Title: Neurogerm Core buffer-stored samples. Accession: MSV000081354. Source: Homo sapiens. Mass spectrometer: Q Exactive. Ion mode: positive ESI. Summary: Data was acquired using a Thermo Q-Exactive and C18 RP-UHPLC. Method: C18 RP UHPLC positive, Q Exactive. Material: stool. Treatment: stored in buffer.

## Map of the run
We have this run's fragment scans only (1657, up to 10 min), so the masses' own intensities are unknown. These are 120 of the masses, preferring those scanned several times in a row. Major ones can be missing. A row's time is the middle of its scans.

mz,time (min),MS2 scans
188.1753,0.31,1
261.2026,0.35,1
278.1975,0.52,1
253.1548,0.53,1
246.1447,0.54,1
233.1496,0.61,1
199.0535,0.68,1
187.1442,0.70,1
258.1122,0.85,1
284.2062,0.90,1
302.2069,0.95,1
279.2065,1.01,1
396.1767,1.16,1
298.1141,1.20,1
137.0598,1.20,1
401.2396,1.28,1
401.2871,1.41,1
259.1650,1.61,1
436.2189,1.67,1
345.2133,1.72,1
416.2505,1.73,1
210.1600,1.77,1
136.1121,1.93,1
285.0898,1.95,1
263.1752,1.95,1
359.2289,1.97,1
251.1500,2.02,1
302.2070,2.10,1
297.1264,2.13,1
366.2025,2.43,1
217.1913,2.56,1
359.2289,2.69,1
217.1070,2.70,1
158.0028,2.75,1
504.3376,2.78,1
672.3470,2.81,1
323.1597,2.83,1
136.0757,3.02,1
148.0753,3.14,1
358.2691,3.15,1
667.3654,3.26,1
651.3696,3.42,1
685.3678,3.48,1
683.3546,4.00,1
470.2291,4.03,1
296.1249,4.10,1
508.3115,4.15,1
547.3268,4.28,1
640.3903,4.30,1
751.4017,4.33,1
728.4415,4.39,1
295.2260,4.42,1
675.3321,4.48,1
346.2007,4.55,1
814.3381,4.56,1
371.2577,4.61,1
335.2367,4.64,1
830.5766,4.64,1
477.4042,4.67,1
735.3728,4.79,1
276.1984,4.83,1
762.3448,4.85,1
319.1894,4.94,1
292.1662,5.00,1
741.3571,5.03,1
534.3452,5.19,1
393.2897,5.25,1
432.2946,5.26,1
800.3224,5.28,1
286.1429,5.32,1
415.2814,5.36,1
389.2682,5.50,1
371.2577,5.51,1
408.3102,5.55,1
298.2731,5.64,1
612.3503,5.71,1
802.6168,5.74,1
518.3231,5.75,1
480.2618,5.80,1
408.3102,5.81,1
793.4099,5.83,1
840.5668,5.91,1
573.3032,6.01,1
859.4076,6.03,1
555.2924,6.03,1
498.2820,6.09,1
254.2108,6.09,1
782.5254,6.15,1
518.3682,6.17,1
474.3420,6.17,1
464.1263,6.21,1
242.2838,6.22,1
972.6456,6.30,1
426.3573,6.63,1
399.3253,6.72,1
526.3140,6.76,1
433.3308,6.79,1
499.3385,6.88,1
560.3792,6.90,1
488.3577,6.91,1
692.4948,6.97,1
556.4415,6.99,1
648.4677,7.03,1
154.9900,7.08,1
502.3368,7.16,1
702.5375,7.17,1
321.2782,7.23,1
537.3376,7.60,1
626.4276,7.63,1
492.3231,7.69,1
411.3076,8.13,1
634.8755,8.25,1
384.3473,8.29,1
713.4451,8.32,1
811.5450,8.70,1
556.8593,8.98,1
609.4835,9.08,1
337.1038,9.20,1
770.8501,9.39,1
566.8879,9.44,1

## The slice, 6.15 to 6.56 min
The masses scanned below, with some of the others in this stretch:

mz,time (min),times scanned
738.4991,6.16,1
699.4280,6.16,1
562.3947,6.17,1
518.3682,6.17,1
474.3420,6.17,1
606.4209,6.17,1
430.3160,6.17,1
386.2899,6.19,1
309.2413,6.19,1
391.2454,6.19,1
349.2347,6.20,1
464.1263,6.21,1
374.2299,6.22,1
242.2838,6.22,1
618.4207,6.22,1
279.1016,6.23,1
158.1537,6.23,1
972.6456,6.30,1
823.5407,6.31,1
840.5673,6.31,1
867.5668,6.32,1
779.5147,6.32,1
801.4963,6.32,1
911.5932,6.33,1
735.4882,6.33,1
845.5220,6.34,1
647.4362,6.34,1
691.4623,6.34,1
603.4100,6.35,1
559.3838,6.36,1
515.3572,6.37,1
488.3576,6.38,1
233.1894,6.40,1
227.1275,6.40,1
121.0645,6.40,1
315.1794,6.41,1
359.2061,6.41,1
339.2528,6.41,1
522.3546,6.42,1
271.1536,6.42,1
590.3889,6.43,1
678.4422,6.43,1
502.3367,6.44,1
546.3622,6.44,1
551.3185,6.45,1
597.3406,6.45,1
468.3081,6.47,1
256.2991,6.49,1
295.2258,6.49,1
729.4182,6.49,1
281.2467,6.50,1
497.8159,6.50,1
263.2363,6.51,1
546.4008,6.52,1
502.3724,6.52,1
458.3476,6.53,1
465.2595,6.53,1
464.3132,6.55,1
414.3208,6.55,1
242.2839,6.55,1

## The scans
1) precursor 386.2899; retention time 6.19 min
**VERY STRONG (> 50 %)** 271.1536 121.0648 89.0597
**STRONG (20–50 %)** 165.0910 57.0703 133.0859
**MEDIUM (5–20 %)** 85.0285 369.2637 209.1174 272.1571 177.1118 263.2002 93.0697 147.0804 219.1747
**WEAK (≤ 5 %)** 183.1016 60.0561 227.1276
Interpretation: The ion is C21H40NO5+.
Fragment ions: 57.0703 C4H9+; 85.0285 C4H5O2+; 93.0697 C7H9+; 121.0648 C8H9O+; 147.0804 C10H11O+; 165.0910 C10H13O2+; 183.1016 C10H15O3+; 209.1174 C12H17O3+; 271.1536 C14H23O5+; 369.2637 C21H37O5+

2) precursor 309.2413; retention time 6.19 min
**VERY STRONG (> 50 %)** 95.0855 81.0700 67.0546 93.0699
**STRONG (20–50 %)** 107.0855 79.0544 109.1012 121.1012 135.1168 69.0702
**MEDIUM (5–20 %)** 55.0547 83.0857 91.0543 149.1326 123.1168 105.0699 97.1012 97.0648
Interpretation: The ion is C19H33O3+.
Fragment ions: 55.0547 C4H7+; 67.0546 C5H7+; 69.0702 C5H9+; 79.0544 C6H7+; 81.0700 C6H9+; 83.0857 C6H11+; 91.0543 C7H7+; 93.0699 C7H9+; 95.0855 C7H11+; 97.0648 C6H9O+; 97.1012 C7H13+; 105.0699 C8H9+; 107.0855 C8H11+; 109.1012 C8H13+; 121.1012 C9H13+; 123.1168 C9H15+; 135.1168 C10H15+; 149.1326 C11H17+
Candidates for C19H34O4 [M+H-H2O]+, with the chance of each: Avocadyne Acetate, C#CCCCCCCCCCCCC(O)CC(O)COC(C)=O 11%; other 89%

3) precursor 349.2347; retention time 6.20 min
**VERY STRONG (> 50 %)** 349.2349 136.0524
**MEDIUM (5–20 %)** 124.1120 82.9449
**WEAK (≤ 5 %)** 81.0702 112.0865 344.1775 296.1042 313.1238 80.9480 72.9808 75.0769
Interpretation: Small ions: 124.1120 C8H14N+, 112.0865 C5H10N3+, 81.0702 C6H9+.

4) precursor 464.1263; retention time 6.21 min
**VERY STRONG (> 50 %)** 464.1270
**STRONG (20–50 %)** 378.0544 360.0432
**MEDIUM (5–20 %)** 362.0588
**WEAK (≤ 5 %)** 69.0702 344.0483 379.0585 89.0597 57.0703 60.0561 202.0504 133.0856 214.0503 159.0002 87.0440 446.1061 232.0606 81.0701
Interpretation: C23H24ClFNO6+; most likely C23H23ClFNO6 as [M+H]+. No structure assigned. Class: Quinolines and derivatives.
Fragment ions: 57.0703 C4H9+; 69.0702 C5H9+; 360.0432 C18H12ClFNO4+; 378.0544 C18H14ClFNO5+; 464.1270 C23H24ClFNO6+ precursor
Candidates for C23H23ClFNO6 [M+H]+, with the chance of each: COc1cc2c(cc1Cc1ccc(O)c(Cl)c1F)c(=O)c(C(=O)O)cn2C(CO)C(C)C 43%; COc1cc2c(cc1C(O)c1cccc(Cl)c1F)c(=O)c(C(=O)O)cn2C(CO)C(C)C 13%; COc1cc(Cc2cccc(Cl)c2F)c2c(c1)N(C(CO)C(C)C)C(=O)C(C(=O)O)C2=O 8%; COc1cc2c(cc1Cc1cccc(Cl)c1F)C(=O)C(C(=O)O)=C[N+]2([O-])C(CO)C(C)C 5%; COc1cc2c(cc1Cc1c(O)ccc(Cl)c1F)c(=O)c(C(=O)O)cn2C(CO)C(C)C 3%; other 28%

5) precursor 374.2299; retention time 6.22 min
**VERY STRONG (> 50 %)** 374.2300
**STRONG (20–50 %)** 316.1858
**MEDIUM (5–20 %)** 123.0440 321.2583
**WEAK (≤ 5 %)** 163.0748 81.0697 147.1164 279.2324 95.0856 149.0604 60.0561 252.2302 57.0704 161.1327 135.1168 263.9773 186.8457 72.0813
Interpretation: Small ions: 161.1327 C12H17+, 147.1164 C11H15+, 135.1168 C10H15+, 123.0440 C7H7O2+, 95.0856 C7H11+, 81.0697 C6H9+, 72.0813 C4H10N+, 57.0704 C4H9+.

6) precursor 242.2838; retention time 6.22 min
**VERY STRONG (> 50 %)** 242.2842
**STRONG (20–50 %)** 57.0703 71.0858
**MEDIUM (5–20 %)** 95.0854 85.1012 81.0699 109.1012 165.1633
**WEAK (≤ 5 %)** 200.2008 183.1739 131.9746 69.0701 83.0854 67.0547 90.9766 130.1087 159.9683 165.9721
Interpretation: The ion is C16H36N+. Class: Organonitrogen compounds.
Fragment ions: 57.0703 C4H9+; 69.0701 C5H9+; 71.0858 C5H11+; 83.0854 C6H11+; 85.1012 C6H13+; 242.2842 C16H36N+ precursor

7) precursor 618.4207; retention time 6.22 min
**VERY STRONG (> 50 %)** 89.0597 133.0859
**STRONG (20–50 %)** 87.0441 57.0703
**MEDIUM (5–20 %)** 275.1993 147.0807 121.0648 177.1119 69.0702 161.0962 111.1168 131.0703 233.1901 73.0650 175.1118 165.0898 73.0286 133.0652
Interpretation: Level 3: related to the [M+NH4]+ ion of Nonoxynol-9, CCCCCCCCCc1ccc(OCCOCCOCCOCCOCCOCCOCCOCCOCCO)cc1, with -CH4 (-16.0313 Da). Likely C32H56O10, observed as [M+NH4]+. The formula is firmer than the structure.
Fragment ions: 57.0703 C4H9+; 69.0702 C5H9+; 73.0286 C3H5O2+; 87.0441 C4H7O2+; 89.0597 C4H9O2+; 121.0648 C8H9O+; 131.0703 C6H11O3+; 133.0652 C9H9O+; 133.0859 C6H13O3+; 147.0807 C10H11O+; 177.1119 C8H17O4+; 275.1993 C18H27O2+

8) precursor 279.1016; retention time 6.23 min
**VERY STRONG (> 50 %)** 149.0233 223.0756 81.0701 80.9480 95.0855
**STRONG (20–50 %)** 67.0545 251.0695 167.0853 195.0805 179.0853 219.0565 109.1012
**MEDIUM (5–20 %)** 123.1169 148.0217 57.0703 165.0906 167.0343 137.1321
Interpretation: Candidate ion formulas, none certain: C18H15O3+, score 0.74. Assuming C18H15O3+: fragment formulas: 251.0695 C16H11O3+, 223.0756 C15H11O2+, 195.0805 C14H11O+, 179.0853 C14H11+, 167.0853 C13H11+, 149.0233 C8H5O3+, 81.0701 C6H9+, 67.0545 C5H7+. Precursor loses C2H4 to 251.0695.

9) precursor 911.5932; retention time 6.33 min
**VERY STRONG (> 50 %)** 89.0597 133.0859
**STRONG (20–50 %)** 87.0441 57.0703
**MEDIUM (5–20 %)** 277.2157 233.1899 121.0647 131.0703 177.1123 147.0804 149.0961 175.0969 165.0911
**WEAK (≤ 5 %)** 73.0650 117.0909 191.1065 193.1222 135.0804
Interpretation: [M+H]+ of C46H86O17; a weak lead is CC(C)(C)CC(C)(C)c1ccc(OCCOCCOCCOCCOCCOCCOCCOCCOCCOCCOCCOCCOCCOCCOCCOCCO)cc1 or something close to it.
Fragment ions: 57.0703 C4H9+; 73.0650 C4H9O+; 87.0441 C4H7O2+; 89.0597 C4H9O2+; 121.0647 C8H9O+; 131.0703 C6H11O3+; 133.0859 C6H13O3+; 147.0804 C10H11O+; 149.0961 C10H13O+; 165.0911 C10H13O2+; 175.0969 C8H15O4+; 177.1123 C8H17O4+; 233.1899 C16H25O+; 277.2157 C18H29O2+
Candidates for C46H86O17 [M+H]+, with the chance of each: CCCCCCCCc1ccc(OCCOCCOCCOCCOCCOCCOCCOCCOCCOCCOCCOCCOCCOCCOCCOCCO)cc1 13%; CC(C)(C)CC(C)(C)c1ccc(OCCOCCOCCOCCOCCOCCOCCOCCOCCOCCOCCOCCOCCOCCOCCOCCO)cc1 13%; other 74%

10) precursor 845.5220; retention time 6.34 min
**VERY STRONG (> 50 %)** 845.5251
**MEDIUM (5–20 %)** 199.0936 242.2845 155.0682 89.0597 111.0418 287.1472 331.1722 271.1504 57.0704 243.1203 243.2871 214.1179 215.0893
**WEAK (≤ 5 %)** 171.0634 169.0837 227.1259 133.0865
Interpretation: C42H78NaO15+; most likely C42H78O15 as [M+Na]+. No structure assigned.
Fragment ions: 57.0704 C4H9+; 89.0597 C4H9O2+; 111.0418 C4H8NaO2+; 133.0865 C6H13O3+; 155.0682 C6H12NaO3+; 169.0837 C7H14NaO3+; 171.0634 C6H12NaO4+; 199.0936 C8H16NaO4+; 215.0893 C8H16NaO5+; 227.1259 C10H20NaO4+; 243.1203 C10H20NaO5+; 271.1504 C12H24NaO5+; 287.1472 C12H24NaO6+; 331.1722 C14H28NaO7+; 845.5251 C42H78NaO15+ precursor
Candidates for C42H78O15 [M+Na]+, with the chance of each: Triton X-100.14, CC(C)(C)CC(C)(C)c1ccc(OCCOCCOCCOCCOCCOCCOCCOCCOCCOCCOCCOCCOCCOCCO)cc1 41%; CCCCCCCCc1ccc(OCCOCCOCCOCCOCCOCCOCCOCCOCCOCCOCCOCCOCCOCCO)cc1 16%; other 43%

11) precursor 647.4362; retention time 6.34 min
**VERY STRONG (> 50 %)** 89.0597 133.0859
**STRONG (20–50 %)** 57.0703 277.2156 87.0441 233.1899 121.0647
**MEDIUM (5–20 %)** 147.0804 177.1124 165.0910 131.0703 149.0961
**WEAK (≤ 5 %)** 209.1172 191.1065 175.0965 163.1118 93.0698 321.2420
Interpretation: The ion is C34H63O11+. Class: Benzene and substituted derivatives.
Fragment ions: 57.0703 C4H9+; 87.0441 C4H7O2+; 89.0597 C4H9O2+; 121.0647 C8H9O+; 131.0703 C6H11O3+; 133.0859 C6H13O3+; 147.0804 C10H11O+; 149.0961 C10H13O+; 165.0910 C10H13O2+; 177.1124 C8H17O4+; 233.1899 C16H25O+; 277.2156 C18H29O2+

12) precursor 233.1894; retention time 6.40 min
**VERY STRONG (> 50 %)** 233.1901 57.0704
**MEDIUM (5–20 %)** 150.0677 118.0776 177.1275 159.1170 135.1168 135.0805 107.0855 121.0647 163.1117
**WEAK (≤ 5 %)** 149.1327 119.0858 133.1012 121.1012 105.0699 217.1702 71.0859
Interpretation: The ion is C16H25O+.
Fragment ions: 57.0704 C4H9+; 71.0859 C5H11+; 105.0699 C8H9+; 107.0855 C8H11+; 118.0776 C9H10+•; 119.0858 C9H11+; 121.0647 C8H9O+; 121.1012 C9H13+; 133.1012 C10H13+; 135.0805 C9H11O+; 135.1168 C10H15+; 149.1327 C11H17+; 159.1170 C12H15+; 163.1117 C11H15O+; 177.1275 C12H17O+; 233.1901 C16H25O+ precursor

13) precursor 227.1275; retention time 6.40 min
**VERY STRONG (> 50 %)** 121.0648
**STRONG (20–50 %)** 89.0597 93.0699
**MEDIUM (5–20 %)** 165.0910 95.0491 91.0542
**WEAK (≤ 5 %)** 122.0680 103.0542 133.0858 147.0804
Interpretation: The ion is C12H19O4+. Class: Phenol ethers.
Fragment ions: 89.0597 C4H9O2+; 91.0542 C7H7+; 93.0699 C7H9+; 95.0491 C6H7O+; 103.0542 C8H7+; 121.0648 C8H9O+; 165.0910 C10H13O2+

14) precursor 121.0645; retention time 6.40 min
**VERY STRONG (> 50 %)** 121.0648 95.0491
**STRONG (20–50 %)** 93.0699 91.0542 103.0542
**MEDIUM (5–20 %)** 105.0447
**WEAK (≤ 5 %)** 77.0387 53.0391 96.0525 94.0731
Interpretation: The ion is C8H9O+. Class: Benzene and substituted derivatives. Possibly formed in the source.
Fragment ions: 77.0387 C6H5+; 91.0542 C7H7+; 93.0699 C7H9+; 95.0491 C6H7O+; 103.0542 C8H7+; 121.0648 C8H9O+ precursor

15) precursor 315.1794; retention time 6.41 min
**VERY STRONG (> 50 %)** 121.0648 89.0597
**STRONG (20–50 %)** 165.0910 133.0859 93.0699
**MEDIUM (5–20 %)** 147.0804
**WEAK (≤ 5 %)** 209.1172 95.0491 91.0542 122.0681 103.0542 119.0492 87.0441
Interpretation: The ion is C16H27O6+. Class: Phenol ethers. Possibly formed in the source.
Fragment ions: 89.0597 C4H9O2+; 91.0542 C7H7+; 93.0699 C7H9+; 95.0491 C6H7O+; 121.0648 C8H9O+; 133.0859 C6H13O3+; 147.0804 C10H11O+; 165.0910 C10H13O2+; 209.1172 C12H17O3+

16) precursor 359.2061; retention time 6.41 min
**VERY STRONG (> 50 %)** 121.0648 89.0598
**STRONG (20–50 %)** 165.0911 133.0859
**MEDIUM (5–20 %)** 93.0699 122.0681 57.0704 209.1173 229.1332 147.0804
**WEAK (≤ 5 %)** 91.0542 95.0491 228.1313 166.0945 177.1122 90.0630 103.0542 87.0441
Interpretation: Tentatively OCCOCCOCCOCCOCCOCCOc1ccccc1 (C18H30O7, [M+H]+). Class: Phenol ethers.
Fragment ions: 57.0704 C4H9+; 89.0598 C4H9O2+; 91.0542 C7H7+; 93.0699 C7H9+; 95.0491 C6H7O+; 121.0648 C8H9O+; 133.0859 C6H13O3+; 147.0804 C10H11O+; 165.0911 C10H13O2+; 209.1173 C12H17O3+
Candidates for C18H30O7 [M+H]+, with the chance of each: OCCOCCOCCOCCOCCOCCOc1ccccc1 67%; other 33%

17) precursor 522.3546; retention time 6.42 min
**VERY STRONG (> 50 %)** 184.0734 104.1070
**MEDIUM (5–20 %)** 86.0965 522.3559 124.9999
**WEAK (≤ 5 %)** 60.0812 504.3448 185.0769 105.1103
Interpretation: Lipid: LPC 18:1 (C26H52NO7P, [M+H]+). The chain is known only by its carbons and double bonds.
Fragment ions: 60.0812 C3H10N+; 86.0965 C5H12N+; 104.1070 C5H14NO+; 124.9999 C2H6O4P+; 184.0734 C5H15NO4P+; 504.3448 C26H51NO6P+; 522.3559 C26H53NO7P+ precursor

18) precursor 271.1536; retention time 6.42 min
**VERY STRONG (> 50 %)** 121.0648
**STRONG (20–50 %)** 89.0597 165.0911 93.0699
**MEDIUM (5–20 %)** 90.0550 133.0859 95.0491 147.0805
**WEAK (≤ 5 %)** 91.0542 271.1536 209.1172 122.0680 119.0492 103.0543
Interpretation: The ion is C14H23O5+. Class: Phenol ethers. Possibly formed in the source.
Fragment ions: 89.0597 C4H9O2+; 91.0542 C7H7+; 93.0699 C7H9+; 95.0491 C6H7O+; 121.0648 C8H9O+; 133.0859 C6H13O3+; 147.0805 C10H11O+; 165.0911 C10H13O2+; 271.1536 C14H23O5+ precursor

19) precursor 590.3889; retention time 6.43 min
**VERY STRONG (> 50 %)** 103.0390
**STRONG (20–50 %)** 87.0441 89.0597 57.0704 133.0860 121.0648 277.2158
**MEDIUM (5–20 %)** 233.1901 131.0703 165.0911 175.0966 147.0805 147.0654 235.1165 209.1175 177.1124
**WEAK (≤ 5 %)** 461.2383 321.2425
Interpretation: C30H56NO10+; most likely C30H52O10 as [M+NH4]+. No structure assigned. Class: Benzene and substituted derivatives.
Fragment ions: 57.0704 C4H9+; 87.0441 C4H7O2+; 89.0597 C4H9O2+; 103.0390 C4H7O3+; 121.0648 C8H9O+; 131.0703 C6H11O3+; 133.0860 C6H13O3+; 147.0654 C6H11O4+; 147.0805 C10H11O+; 165.0911 C10H13O2+; 175.0966 C8H15O4+; 177.1124 C8H17O4+; 209.1175 C12H17O3+; 233.1901 C16H25O+; 277.2158 C18H29O2+; 321.2425 C20H33O3+; 461.2383 C22H37O10+
Candidates for C30H52O10 [M+NH4]+, with the chance of each: CC(C)(C)CC(C)(C)c1ccc(OCCOCCOCCOCCOCCOCCOCCOCC(=O)O)cc1 (in silico) 18%; CCCCCCCCc1ccc(OCCOCCOCCOCCOCCOCCOCCOCC(=O)O)cc1 7%; other 75%

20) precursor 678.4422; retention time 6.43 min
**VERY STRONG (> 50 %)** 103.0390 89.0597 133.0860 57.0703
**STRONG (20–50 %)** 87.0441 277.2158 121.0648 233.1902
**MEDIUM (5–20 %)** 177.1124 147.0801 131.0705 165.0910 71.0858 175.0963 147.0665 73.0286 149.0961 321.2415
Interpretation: C34H64NO12+; most likely C34H60O12 as [M+NH4]+. No structure assigned.
Fragment ions: 57.0703 C4H9+; 71.0858 C5H11+; 73.0286 C3H5O2+; 87.0441 C4H7O2+; 89.0597 C4H9O2+; 103.0390 C4H7O3+; 121.0648 C8H9O+; 131.0705 C6H11O3+; 133.0860 C6H13O3+; 147.0801 C10H11O+; 149.0961 C10H13O+; 165.0910 C10H13O2+; 175.0963 C8H15O4+; 177.1124 C8H17O4+; 233.1902 C16H25O+; 277.2158 C18H29O2+; 321.2415 C20H33O3+
Candidates for C34H60O12 [M+NH4]+, with the chance of each: CC(C)(C)CC(C)(C)c1ccc(OCCOCCOCCOCCOCCOCCOCCOCCOCCOCC(=O)O)cc1 (in silico) 13%; CCCCCCCCc1ccc(OCCOCCOCCOCCOCCOCCOCCOCCOCCOCC(=O)O)cc1 9%; other 78%

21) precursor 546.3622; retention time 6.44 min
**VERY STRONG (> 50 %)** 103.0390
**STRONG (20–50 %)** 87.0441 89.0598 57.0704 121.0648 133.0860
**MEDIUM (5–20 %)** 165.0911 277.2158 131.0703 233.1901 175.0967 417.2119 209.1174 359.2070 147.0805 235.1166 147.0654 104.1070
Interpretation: C28H52NO9+; most likely C28H48O9 as [M+NH4]+. No structure assigned. Class: Benzene and substituted derivatives.
Fragment ions: 57.0704 C4H9+; 87.0441 C4H7O2+; 89.0598 C4H9O2+; 103.0390 C4H7O3+; 121.0648 C8H9O+; 131.0703 C6H11O3+; 133.0860 C6H13O3+; 147.0654 C6H11O4+; 147.0805 C10H11O+; 165.0911 C10H13O2+; 175.0967 C8H15O4+; 209.1174 C12H17O3+; 233.1901 C16H25O+; 235.1166 C10H19O6+; 277.2158 C18H29O2+; 359.2070 C18H31O7+; 417.2119 C20H33O9+
Candidates for C28H48O9 [M+NH4]+, with the chance of each: CC(C)(C)CC(C)(C)c1ccc(OCCOCCOCCOCCOCCOCCOCC(=O)O)cc1 (in silico) 22%; CCCCCCCCc1ccc(OCCOCCOCCOCCOCCOCCOCC(=O)O)cc1 6%; other 72%

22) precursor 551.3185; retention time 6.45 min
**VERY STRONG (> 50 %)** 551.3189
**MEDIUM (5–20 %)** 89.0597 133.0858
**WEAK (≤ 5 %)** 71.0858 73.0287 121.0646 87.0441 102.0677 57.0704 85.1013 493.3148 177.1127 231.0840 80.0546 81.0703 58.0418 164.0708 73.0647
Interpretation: Appears at about the same time as scan 21, and the two masses fit one molecule, C28H48O9, as [M+NH4]+ there and [M+Na]+ here. That would make the ion C28H48NaO9+.
Fragment ions: 57.0704 C4H9+; 71.0858 C5H11+; 73.0287 C3H5O2+; 73.0647 C4H9O+; 81.0703 C6H9+; 85.1013 C6H13+; 87.0441 C4H7O2+; 89.0597 C4H9O2+; 121.0646 C8H9O+; 133.0858 C6H13O3+; 177.1127 C8H17O4+; 231.0840 C8H16NaO6+; 551.3189 C28H48NaO9+ precursor

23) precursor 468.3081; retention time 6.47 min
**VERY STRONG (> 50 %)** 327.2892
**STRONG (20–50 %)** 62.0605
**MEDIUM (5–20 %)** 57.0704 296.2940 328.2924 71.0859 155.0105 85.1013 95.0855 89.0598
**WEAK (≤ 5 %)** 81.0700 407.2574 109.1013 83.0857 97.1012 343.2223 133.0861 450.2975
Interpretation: Lipid: LPE 17:0 (C22H46NO7P, [M+H]+). The spectrum gives chain length, not branching or attachment site.
Fragment ions: 57.0704 C4H9+; 62.0605 C2H8NO+; 71.0859 C5H11+; 85.1013 C6H13+; 89.0598 C4H9O2+; 95.0855 C7H11+; 155.0105 C3H8O5P+; 296.2940 C19H38NO+; 327.2892 C20H39O3+

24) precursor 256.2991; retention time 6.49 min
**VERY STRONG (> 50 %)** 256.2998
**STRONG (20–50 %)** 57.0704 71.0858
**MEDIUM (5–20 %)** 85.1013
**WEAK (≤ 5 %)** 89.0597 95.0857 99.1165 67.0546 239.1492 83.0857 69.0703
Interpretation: The ion is C17H38N+. Class: Organonitrogen compounds.
Fragment ions: 57.0704 C4H9+; 71.0858 C5H11+; 85.1013 C6H13+; 256.2998 C17H38N+ precursor

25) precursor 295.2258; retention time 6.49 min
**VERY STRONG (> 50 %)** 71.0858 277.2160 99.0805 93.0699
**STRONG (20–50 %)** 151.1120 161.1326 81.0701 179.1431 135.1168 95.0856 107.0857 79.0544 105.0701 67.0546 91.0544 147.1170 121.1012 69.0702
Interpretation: C18H31O3+; most likely C18H30O3 as [M+H]+. No structure assigned. Class: Fatty Acyls.
Fragment ions: 67.0546 C5H7+; 69.0702 C5H9+; 71.0858 C5H11+; 79.0544 C6H7+; 81.0701 C6H9+; 91.0544 C7H7+; 93.0699 C7H9+; 95.0856 C7H11+; 99.0805 C6H11O+; 105.0701 C8H9+; 107.0857 C8H11+; 121.1012 C9H13+; 135.1168 C10H15+; 147.1170 C11H15+; 151.1120 C10H15O+; 161.1326 C12H17+; 179.1431 C12H19O+; 277.2160 C18H29O2+

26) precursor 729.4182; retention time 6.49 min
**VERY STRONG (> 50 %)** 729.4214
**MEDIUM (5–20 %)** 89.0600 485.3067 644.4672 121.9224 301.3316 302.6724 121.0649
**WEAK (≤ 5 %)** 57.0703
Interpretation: Ion formula probably C36H66KO12+. Another ion of the same compound would help confirm this.

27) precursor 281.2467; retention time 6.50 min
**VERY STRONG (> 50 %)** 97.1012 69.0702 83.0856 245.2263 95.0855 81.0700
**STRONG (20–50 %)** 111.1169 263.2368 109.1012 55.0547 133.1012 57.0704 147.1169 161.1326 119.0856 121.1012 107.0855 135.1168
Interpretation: The ion is C18H33O2+. Class: Fatty Acyls.
Fragment ions: 55.0547 C4H7+; 57.0704 C4H9+; 69.0702 C5H9+; 81.0700 C6H9+; 83.0856 C6H11+; 95.0855 C7H11+; 97.1012 C7H13+; 107.0855 C8H11+; 109.1012 C8H13+; 111.1169 C8H15+; 119.0856 C9H11+; 121.1012 C9H13+; 133.1012 C10H13+; 135.1168 C10H15+; 147.1169 C11H15+; 245.2263 C18H29+; 263.2368 C18H31O+

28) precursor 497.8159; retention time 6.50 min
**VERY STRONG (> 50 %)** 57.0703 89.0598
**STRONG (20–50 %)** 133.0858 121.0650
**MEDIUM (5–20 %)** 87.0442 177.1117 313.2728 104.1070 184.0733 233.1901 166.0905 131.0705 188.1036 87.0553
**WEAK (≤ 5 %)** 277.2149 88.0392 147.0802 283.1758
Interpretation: Small ions: 133.0858 C6H13O3+, 131.0705 C6H11O3+, 121.0650 C8H9O+, 104.1070 C5H14NO+, 89.0598 C4H9O2+, 87.0553 C3H7N2O+, 87.0442 C4H7O2+, 57.0703 C4H9+. Often a marker: 133.0858 (polyethylene glycol unit), 89.0598 (polyethylene glycol unit); isomers are possible.

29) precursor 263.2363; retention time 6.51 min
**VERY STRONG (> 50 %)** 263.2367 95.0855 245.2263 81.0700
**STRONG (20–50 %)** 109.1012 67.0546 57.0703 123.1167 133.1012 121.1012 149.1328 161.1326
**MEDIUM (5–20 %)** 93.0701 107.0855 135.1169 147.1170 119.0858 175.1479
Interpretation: The ion is C18H31O+. Class: Fatty Acyls.
Fragment ions: 57.0703 C4H9+; 67.0546 C5H7+; 81.0700 C6H9+; 93.0701 C7H9+; 95.0855 C7H11+; 107.0855 C8H11+; 109.1012 C8H13+; 119.0858 C9H11+; 121.1012 C9H13+; 123.1167 C9H15+; 133.1012 C10H13+; 135.1169 C10H15+; 147.1170 C11H15+; 149.1328 C11H17+; 161.1326 C12H17+; 175.1479 C13H19+; 245.2263 C18H29+; 263.2367 C18H31O+ precursor

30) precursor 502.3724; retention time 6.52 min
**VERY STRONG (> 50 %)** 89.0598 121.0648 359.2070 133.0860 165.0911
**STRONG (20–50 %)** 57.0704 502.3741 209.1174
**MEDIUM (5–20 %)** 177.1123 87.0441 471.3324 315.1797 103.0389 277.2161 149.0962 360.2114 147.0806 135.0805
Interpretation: C27H52NO7+; most likely C27H48O7 as [M+NH4]+. No structure assigned. Class: Benzene and substituted derivatives.
Fragment ions: 57.0704 C4H9+; 87.0441 C4H7O2+; 103.0389 C4H7O3+; 121.0648 C8H9O+; 135.0805 C9H11O+; 147.0806 C10H11O+; 149.0962 C10H13O+; 165.0911 C10H13O2+; 209.1174 C12H17O3+; 315.1797 C16H27O6+; 359.2070 C18H31O7+; 471.3324 C26H47O7+; 502.3741 C27H52NO7+ precursor
Candidates for C27H48O7 [M+NH4]+, with the chance of each: CCCCCCC(C)(C)c1ccc(OCCOCCOCCOCCOCCOCCO)cc1 21%; CCCCCCCCCc1ccc(OCCOCCOCCOCCOCCOCCO)cc1 14%; other 65%

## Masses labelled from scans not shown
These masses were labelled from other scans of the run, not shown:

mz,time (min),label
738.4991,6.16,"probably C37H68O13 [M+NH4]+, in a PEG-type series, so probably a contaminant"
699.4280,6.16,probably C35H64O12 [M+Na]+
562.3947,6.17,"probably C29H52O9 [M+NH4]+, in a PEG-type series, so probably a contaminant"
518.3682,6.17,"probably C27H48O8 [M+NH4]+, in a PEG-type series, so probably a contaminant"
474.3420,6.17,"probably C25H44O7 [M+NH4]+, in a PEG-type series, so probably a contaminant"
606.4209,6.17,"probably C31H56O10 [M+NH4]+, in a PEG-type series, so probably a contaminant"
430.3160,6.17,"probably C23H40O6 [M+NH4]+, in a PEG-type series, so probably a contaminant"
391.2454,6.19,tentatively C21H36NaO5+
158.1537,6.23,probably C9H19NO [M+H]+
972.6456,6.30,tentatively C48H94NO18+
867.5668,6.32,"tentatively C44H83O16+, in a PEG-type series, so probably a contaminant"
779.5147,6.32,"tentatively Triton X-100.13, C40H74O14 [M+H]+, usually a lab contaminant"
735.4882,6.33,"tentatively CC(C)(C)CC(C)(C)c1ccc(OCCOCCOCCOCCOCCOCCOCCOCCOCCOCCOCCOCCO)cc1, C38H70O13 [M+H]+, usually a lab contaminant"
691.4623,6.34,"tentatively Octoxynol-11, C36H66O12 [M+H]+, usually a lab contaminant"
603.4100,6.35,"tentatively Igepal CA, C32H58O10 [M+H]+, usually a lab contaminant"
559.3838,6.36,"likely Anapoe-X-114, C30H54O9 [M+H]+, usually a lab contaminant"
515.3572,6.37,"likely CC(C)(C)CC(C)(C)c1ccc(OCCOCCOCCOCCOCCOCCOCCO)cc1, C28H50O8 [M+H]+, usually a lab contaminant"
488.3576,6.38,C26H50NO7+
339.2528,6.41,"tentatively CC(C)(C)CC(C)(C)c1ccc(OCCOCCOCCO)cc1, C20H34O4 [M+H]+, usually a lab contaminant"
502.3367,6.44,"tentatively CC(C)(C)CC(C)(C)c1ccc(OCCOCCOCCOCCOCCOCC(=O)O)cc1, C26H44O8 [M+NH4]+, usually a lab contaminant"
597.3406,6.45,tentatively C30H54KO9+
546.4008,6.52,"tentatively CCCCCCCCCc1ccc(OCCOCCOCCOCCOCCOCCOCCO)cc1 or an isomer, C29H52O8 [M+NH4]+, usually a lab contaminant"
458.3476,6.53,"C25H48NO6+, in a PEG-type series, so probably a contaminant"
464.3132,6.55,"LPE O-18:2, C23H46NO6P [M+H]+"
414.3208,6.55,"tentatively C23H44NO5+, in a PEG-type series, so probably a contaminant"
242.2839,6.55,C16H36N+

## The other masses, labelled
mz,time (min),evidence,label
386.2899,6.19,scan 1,"C21H40NO5+, in a PEG-type series, so probably a contaminant"
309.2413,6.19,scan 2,C19H33O3+
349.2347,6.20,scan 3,no label
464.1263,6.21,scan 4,probably C23H23ClFNO6 [M+H]+
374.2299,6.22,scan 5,no label
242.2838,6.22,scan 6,C16H36N+
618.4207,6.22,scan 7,probably C32H56O10 [M+NH4]+
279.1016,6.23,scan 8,no label
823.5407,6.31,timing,probably [M+H]+ of the molecule that gives 845.5220 (C42H78O15)
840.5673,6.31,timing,probably [M+NH4]+ of the molecule that gives 845.5220 (C42H78O15)
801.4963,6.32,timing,"probably [M+Na]+ of the molecule that gives 779.5147 (tentatively Triton X-100.13), usually a lab contaminant"
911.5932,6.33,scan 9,"tentatively CC(C)(C)CC(C)(C)c1ccc(OCCOCCOCCOCCOCCOCCOCCOCCOCCOCCOCCOCCOCCOCCOCCOCCO)cc1 or an isomer, C46H86O17 [M+H]+, usually a lab contaminant"
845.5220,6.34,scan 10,probably C42H78O15 [M+Na]+
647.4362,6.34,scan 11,"C34H63O11+, in a PEG-type series, so probably a contaminant"
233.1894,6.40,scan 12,C16H25O+
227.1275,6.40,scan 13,C12H19O4+
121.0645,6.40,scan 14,C8H9O+
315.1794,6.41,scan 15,C16H27O6+
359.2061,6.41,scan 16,"tentatively OCCOCCOCCOCCOCCOCCOc1ccccc1, C18H30O7 [M+H]+, usually a lab contaminant"
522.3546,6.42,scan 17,"LPC 18:1, C26H52NO7P [M+H]+"
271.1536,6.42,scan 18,C14H23O5+
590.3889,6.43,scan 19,probably C30H52O10 [M+NH4]+
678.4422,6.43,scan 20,probably C34H60O12 [M+NH4]+
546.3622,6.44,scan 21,probably C28H48O9 [M+NH4]+
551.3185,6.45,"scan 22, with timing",probably [M+Na]+ of the molecule that gives 546.3622 (C28H48O9)
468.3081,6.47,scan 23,"LPE 17:0, C22H46NO7P [M+H]+"
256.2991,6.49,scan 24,C17H38N+
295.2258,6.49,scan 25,probably C18H30O3 [M+H]+
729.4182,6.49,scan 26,tentatively C36H66KO12+
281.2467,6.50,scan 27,C18H33O2+
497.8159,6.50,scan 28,no label
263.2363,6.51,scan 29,C18H31O+
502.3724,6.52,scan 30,"probably C27H48O7 [M+NH4]+, in a PEG-type series, so probably a contaminant"
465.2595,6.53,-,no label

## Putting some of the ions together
- At 6.32 min, 2 masses probably come from one molecule, tentatively Triton X-100.13 (C40H74O14), usually a lab contaminant: 779.5147 [M+H]+ and 801.4963 [M+Na]+.
- At 6.34 min, 3 masses probably come from one molecule, C42H78O15: 845.5220 [M+Na]+, 823.5407 [M+H]+ and 840.5673 [M+NH4]+.
- At 6.44 min, 2 masses probably come from one molecule, C28H48O9: 546.3622 [M+NH4]+ and 551.3185 [M+Na]+.